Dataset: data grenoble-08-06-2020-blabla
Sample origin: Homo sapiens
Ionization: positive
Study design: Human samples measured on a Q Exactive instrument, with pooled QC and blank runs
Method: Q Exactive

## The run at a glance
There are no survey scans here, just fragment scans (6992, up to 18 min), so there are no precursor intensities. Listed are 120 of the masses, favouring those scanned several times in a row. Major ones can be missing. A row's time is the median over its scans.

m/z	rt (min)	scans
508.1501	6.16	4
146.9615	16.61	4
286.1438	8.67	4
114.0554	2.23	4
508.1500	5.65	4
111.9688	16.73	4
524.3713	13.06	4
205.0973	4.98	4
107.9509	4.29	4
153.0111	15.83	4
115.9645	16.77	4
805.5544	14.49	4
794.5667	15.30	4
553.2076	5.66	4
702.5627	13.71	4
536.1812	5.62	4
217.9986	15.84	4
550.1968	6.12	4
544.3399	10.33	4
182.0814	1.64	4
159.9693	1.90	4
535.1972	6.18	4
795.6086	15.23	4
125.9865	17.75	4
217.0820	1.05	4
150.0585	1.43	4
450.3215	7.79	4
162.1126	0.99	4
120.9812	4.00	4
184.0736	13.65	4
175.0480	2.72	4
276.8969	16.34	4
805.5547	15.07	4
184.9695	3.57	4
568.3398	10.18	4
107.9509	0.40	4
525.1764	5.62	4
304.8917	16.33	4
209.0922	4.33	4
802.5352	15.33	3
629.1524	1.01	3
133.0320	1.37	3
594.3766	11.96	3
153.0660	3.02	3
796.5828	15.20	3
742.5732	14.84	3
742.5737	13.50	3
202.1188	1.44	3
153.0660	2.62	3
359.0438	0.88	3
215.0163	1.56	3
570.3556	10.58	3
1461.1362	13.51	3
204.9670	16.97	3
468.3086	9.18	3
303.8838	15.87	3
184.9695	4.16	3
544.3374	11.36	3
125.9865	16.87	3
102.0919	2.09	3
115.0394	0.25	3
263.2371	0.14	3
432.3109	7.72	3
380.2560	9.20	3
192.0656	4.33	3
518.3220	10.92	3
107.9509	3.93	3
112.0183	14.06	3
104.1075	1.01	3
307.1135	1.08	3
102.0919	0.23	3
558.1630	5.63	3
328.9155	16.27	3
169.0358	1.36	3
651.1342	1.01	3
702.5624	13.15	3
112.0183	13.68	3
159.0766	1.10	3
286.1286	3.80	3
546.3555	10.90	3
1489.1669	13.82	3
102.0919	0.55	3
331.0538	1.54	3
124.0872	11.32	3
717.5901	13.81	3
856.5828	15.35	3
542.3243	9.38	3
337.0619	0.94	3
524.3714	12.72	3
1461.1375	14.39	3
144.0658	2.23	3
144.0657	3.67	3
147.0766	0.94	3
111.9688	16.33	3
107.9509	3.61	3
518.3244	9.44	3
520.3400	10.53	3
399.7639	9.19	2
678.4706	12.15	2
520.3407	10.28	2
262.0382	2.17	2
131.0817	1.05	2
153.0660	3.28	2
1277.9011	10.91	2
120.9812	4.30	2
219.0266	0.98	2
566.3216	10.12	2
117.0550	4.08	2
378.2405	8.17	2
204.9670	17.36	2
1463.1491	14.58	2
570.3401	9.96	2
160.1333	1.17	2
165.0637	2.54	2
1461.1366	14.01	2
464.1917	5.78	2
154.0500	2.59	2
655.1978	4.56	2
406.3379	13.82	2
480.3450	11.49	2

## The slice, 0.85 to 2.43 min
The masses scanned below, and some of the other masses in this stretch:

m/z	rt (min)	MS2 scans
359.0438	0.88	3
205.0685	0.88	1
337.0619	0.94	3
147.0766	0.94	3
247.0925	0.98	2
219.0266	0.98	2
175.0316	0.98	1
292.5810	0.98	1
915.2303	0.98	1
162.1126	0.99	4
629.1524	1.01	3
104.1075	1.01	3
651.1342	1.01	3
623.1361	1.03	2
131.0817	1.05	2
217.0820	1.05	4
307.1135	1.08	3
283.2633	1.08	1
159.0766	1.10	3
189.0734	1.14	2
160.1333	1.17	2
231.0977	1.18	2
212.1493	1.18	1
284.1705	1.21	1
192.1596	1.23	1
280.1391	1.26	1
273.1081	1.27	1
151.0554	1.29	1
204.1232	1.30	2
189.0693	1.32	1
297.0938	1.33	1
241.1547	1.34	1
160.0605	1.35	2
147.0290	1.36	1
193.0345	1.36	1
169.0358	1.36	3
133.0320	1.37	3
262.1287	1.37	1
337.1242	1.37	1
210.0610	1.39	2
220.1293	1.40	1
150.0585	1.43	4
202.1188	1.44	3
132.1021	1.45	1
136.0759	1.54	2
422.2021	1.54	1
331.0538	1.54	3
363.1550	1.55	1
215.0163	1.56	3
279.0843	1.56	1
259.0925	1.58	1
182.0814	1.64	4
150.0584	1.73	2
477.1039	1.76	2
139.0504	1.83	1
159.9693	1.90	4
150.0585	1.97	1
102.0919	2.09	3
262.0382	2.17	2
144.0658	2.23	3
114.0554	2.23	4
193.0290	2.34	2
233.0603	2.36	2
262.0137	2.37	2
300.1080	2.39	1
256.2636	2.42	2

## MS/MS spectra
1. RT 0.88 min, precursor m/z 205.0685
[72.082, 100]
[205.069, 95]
Ion formula probably C6H14NaO6+. This ion alone may not settle the call.

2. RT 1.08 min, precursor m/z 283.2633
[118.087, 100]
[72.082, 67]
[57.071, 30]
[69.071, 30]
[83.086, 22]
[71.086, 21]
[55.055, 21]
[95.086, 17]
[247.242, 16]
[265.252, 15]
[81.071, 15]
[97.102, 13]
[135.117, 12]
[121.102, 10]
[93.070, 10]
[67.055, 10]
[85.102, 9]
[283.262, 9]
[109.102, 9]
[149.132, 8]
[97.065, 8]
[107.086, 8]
Ion formula C18H35O2+; adduct and structure open.

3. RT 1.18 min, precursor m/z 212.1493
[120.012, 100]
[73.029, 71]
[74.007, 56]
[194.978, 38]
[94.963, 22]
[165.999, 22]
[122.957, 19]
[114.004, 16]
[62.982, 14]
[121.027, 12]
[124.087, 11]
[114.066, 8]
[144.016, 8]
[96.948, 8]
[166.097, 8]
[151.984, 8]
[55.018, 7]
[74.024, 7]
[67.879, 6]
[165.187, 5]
Small ions: 124.087 C6H10N3+, 114.066 C4H8N3O+.

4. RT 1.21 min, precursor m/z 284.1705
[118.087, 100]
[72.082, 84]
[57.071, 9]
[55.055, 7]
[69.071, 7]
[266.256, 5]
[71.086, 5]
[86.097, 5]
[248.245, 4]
Ion formula probably C11H26NO7+. The call may need more than this one scan. Estimated probability 0.78.

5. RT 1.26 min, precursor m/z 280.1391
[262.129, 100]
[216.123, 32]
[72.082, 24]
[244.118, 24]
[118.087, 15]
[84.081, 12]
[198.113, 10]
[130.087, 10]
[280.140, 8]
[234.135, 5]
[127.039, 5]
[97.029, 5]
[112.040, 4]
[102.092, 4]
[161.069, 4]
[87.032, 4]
Assigned ions: 262.129 C11H20NO6+, 244.118 C11H18NO5+, 216.123 C10H18NO4+, 72.082 C4H10N+. Likely formula C11H21NO7 ([M+H]+, ion C11H22NO7+). Estimated probability 0.98.
Chance of each structure for C11H21NO7 [M+H]+: N-(1-Deoxy-1-fructosyl)valine, CC(C)C(NCC1(O)OC(CO)C(O)C1O)C(=O)O: 0.16; CC(C)C(NCC(=O)C(O)C(O)C(O)CO)C(=O)O: 0.08; N-(1-deoxy-fructopyranos-1-yl)-valine betaine, CC(C)C(NCC1(O)OCC(O)C(O)C1O)C(=O)O: 0.07; other: 0.69

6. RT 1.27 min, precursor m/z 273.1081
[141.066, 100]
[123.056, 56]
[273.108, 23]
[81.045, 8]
Assigned product ions: 141.066 C6H9N2O2+, 123.056 C6H7N2O+, 81.045 C4H5N2+. Likely formula C11H16N2O6 ([M+H]+, ion C11H17N2O6+). Estimated probability 1.00.
Chance of each structure for C11H16N2O6 [M+H]+: O=C(O)CCc1cn(C2OC(CO)C(O)C2O)cn1 (in silico): 0.18; other: 0.82

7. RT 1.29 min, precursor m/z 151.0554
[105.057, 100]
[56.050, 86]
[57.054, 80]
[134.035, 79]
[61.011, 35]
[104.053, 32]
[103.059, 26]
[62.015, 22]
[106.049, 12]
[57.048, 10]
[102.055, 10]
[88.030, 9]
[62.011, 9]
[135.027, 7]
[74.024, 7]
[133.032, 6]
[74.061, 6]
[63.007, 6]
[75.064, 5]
Small ions: 102.055 C4H8NO2+, 74.024 C2H4NO2+.

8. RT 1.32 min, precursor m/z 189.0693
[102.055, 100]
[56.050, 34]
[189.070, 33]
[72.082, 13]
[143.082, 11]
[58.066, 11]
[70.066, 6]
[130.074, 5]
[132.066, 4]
Ion formula C7H13N2O2S+; adduct and structure open. This ion alone may not settle the call. Estimated probability 0.92.

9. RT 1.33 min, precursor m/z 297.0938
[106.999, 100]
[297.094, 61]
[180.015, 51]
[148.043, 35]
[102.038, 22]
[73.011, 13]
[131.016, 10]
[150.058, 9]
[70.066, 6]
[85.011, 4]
Fragments: 180.015 C5H10NO2S2+, 148.043 C5H10NO2S+, 106.999 C3H7S2+, 102.038 C4H8NS+. C10H20N2O4S2, seen as [M+H]+; assigned to Penicillamine disulfide, CC(C)(SSC(C)(C)C(N)C(=O)O)C(N)C(=O)O. Estimated probability 0.93.
Chance of each structure for C10H20N2O4S2 [M+H]+: Penicillamine disulfide, CC(C)(SSC(C)(C)C(N)C(=O)O)C(N)C(=O)O: 0.93; other: 0.07

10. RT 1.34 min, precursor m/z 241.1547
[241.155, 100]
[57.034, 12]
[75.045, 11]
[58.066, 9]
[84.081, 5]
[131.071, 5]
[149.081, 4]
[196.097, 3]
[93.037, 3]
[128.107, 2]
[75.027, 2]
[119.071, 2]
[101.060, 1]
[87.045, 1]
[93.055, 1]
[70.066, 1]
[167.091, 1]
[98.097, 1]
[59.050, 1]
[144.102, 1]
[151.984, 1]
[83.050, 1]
Fragment formulas: 196.097 C10H14NO3+, 131.071 C6H11O3+, 84.081 C5H10N+, 75.045 C3H7O2+, 58.066 C3H8N+, 57.034 C3H5O+. Ion formula C12H21N2O3+; adduct and structure open. Estimated probability 0.97.

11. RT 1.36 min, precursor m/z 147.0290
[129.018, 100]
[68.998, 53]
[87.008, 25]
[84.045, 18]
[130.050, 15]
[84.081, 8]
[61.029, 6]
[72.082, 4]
Assigned ions: 129.018 C5H5O4+, 87.008 C3H3O3+, 68.998 C3HO2+, 61.029 C2H5O2+. Ion formula C5H7O5+; adduct and structure open. Possibly formed in the source. Estimated probability 1.00.

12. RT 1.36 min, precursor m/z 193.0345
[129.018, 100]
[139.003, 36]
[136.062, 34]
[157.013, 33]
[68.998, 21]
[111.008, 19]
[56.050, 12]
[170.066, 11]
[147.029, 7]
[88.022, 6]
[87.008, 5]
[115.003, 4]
Neutral losses: 2 H2O to 157.013, 3 H2O to 139.003, CH2O2 + H2O to 129.018. Peaks explained: 157.013 C6H5O5+, 147.029 C5H7O5+, 129.018 C5H5O4+, 111.008 C5H3O3+, 87.008 C3H3O3+, 68.998 C3HO2+. [M+H]+ of C6H8O7, probably Citric acid, O=C(O)CC(O)(CC(=O)O)C(=O)O. Estimated probability 0.86. Likely class: Carboxylic acids and derivatives.
Chance of each structure for C6H8O7 [M+H]+: Citric acid, O=C(O)CC(O)(CC(=O)O)C(=O)O: 0.86; other: 0.14

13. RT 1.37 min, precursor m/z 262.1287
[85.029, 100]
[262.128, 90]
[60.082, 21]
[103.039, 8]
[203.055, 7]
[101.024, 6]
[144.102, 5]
Fragment formulas: 85.029 C4H5O2+, 60.082 C3H10N+. CAR 4:1;O2, C11H19NO6, [M+H]+ (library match).

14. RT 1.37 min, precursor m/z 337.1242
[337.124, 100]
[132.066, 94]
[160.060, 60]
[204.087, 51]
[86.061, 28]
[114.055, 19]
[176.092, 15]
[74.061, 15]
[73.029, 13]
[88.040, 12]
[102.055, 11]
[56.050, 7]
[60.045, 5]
Assigned ions: 160.060 C6H10NO4+, 132.066 C5H10NO3+. Likely formula C12H20N2O9 ([M+H]+, ion C12H21N2O9+). Estimated probability 0.99.

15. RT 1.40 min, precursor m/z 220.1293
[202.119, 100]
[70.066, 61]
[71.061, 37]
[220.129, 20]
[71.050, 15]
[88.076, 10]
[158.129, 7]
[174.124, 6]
Assigned ions: 202.119 C8H16N3O3+, 71.061 C3H7N2+, 70.066 C4H8N+. Likely formula C8H17N3O4 ([M+H]+, ion C8H18N3O4+). Estimated probability 0.91.

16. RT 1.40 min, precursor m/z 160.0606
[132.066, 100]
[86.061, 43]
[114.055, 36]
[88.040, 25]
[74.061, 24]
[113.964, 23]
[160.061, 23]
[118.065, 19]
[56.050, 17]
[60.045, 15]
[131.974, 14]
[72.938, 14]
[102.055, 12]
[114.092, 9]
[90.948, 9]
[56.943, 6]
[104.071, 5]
Peaks explained: 132.066 C5H10NO3+, 114.055 C5H8NO2+, 88.040 C3H6NO2+, 86.061 C4H8NO+. Ion formula C6H10NO4+; adduct and structure open. Estimated probability 0.99. Likely class: Carboxylic acids and derivatives. Possibly formed in the source.

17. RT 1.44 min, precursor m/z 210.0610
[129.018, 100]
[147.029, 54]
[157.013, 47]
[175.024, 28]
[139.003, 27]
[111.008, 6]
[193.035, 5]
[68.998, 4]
Appears at about the same time as scan 12, and together they fit one molecule, C6H8O7, as [M+H]+ there and [M+NH4]+ here. [M+NH4]+ of Citric acid (C6H8O7); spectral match. O=C(O)CC(O)(CC(=O)O)C(=O)O

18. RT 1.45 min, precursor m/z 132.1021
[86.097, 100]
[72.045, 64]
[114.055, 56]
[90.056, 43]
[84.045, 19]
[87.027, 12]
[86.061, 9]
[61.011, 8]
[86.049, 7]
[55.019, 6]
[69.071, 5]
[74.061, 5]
Likely formula C6H13NO2 ([M+H]+, ion C6H14NO2+). Estimated probability 0.99. Likely class: Carboxylic acids and derivatives.

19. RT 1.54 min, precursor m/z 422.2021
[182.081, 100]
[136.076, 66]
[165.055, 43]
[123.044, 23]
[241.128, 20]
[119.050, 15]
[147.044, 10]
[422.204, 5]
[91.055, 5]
Small ions: 136.076 C8H10NO+, 123.044 C7H7O2+. Possible markers: 136.076 (tyrosine immonium).

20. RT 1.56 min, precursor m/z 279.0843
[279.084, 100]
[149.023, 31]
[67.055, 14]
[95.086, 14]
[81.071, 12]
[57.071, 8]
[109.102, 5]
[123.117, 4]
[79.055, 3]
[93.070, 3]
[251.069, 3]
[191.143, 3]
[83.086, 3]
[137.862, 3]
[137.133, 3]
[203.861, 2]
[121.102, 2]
Ion formula probably C9H20KO7+. This ion alone may not settle the call. Estimated probability 0.51.

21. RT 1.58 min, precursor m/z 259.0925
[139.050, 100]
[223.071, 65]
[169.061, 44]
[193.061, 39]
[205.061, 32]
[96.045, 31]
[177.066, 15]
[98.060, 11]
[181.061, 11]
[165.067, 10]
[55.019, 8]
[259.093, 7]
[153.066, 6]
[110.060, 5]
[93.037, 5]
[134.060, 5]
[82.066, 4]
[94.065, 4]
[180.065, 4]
Assigned product ions: 223.071 C10H11N2O4+, 193.061 C9H9N2O3+, 169.061 C7H9N2O3+, 139.050 C6H7N2O2+. Likely formula C10H14N2O6 ([M+H]+, ion C10H15N2O6+). Estimated probability 0.97.
Chance of each structure for C10H14N2O6 [M+H]+: 1-Methylpseudouridine, Cn1cc(C2OC(CO)C(O)C2O)c(=O)[nH]c1=O: 0.28; Cn1c(=O)[nH]cc(C2OC(CO)C(O)C2O)c1=O: 0.04; other: 0.68

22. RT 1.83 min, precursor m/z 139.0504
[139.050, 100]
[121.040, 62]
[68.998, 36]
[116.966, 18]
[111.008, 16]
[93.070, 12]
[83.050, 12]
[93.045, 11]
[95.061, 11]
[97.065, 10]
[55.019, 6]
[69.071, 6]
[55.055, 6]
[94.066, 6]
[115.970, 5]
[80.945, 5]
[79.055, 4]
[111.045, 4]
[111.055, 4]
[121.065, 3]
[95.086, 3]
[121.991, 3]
Peaks explained: 121.040 C6H5N2O+, 68.998 C3HO2+. Likely formula C6H6N2O2 ([M+H]+, ion C6H7N2O2+). Estimated probability 0.93.

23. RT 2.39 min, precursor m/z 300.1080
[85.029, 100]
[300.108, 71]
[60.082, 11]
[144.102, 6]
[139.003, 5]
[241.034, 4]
Assigned ions: 144.102 C7H14NO2+, 85.029 C4H5O2+, 60.082 C3H10N+. Likely formula C13H17NO7 ([M+H]+, ion C13H18NO7+). Estimated probability 0.94.
Chance of each structure for C13H17NO7 [M+H]+: C[N+](C)(C)CC(CC(=O)[O-])OC(=O)c1ccc(C(=O)O)o1 (in silico): 0.20; other: 0.80

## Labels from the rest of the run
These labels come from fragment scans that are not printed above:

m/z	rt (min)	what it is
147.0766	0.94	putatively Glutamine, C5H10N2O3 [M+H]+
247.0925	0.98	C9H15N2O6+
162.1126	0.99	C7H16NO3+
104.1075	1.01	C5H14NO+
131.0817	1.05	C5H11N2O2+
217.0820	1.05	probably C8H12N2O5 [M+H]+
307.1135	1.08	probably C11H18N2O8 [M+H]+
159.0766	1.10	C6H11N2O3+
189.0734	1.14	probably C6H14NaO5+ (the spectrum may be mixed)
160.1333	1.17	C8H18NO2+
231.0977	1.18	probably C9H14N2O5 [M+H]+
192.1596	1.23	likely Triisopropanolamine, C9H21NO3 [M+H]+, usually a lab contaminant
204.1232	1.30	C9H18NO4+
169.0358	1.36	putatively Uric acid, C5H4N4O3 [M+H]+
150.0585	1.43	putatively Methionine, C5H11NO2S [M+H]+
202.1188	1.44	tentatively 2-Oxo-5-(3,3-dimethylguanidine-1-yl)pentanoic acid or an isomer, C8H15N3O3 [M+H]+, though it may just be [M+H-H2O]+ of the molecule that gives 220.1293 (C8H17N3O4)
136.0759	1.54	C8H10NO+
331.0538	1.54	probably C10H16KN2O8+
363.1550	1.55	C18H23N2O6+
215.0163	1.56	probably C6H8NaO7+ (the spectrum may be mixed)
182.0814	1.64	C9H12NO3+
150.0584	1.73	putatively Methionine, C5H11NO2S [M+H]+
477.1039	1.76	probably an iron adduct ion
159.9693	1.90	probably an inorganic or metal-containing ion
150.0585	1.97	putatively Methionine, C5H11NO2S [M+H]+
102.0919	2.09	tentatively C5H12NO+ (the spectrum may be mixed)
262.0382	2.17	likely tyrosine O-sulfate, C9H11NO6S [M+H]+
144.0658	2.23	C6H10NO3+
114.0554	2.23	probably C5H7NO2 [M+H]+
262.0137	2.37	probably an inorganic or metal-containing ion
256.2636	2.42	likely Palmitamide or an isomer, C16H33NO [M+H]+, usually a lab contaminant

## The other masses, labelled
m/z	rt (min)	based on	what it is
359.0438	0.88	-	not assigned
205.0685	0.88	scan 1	tentatively C6H14NaO6+
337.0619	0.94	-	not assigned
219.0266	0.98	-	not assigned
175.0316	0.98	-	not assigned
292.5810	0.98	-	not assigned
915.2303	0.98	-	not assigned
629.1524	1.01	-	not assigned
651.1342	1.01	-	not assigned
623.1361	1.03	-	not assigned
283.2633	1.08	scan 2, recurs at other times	probably C18H35O2+ (perhaps background, or a peak's tail)
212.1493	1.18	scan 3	not assigned
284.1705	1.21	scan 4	tentatively C11H26NO7+
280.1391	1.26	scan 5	probably C11H21NO7 [M+H]+
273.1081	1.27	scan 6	probably C11H16N2O6 [M+H]+
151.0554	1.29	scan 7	not assigned
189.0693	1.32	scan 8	probably C7H13N2O2S+
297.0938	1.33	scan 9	Penicillamine disulfide, C10H20N2O4S2 [M+H]+
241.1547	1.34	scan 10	C12H21N2O3+
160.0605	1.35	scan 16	C6H10NO4+
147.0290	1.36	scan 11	C5H7O5+
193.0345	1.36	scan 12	likely Citric acid, C6H8O7 [M+H]+
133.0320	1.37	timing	probably [M+H-NH3]+ of the molecule that gives 150.0585 (putatively Methionine)
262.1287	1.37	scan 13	putatively CAR 4:1;O2, C11H19NO6 [M+H]+
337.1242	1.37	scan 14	probably C12H20N2O9 [M+H]+
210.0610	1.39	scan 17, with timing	probably [M+NH4]+ of the molecule that gives 193.0345 (likely Citric acid)
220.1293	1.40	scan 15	probably C8H17N3O4 [M+H]+
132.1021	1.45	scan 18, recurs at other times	probably C6H13NO2 [M+H]+ (perhaps background, or a peak's tail)
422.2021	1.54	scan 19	not assigned
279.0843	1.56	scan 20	tentatively C9H20KO7+
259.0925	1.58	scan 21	probably C10H14N2O6 [M+H]+
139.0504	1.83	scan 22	probably C6H6N2O2 [M+H]+
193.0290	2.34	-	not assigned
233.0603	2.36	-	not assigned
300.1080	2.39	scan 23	probably C13H17NO7 [M+H]+

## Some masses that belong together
- At 1.36 min, 2 masses probably come from one molecule, likely Citric acid (C6H8O7): 193.0345 [M+H]+ and 210.0610 [M+NH4]+.
- At 1.43 min, 2 masses probably come from one molecule, putatively Methionine (C5H11NO2S): 150.0585 [M+H]+ and 133.0320 [M+H-NH3]+.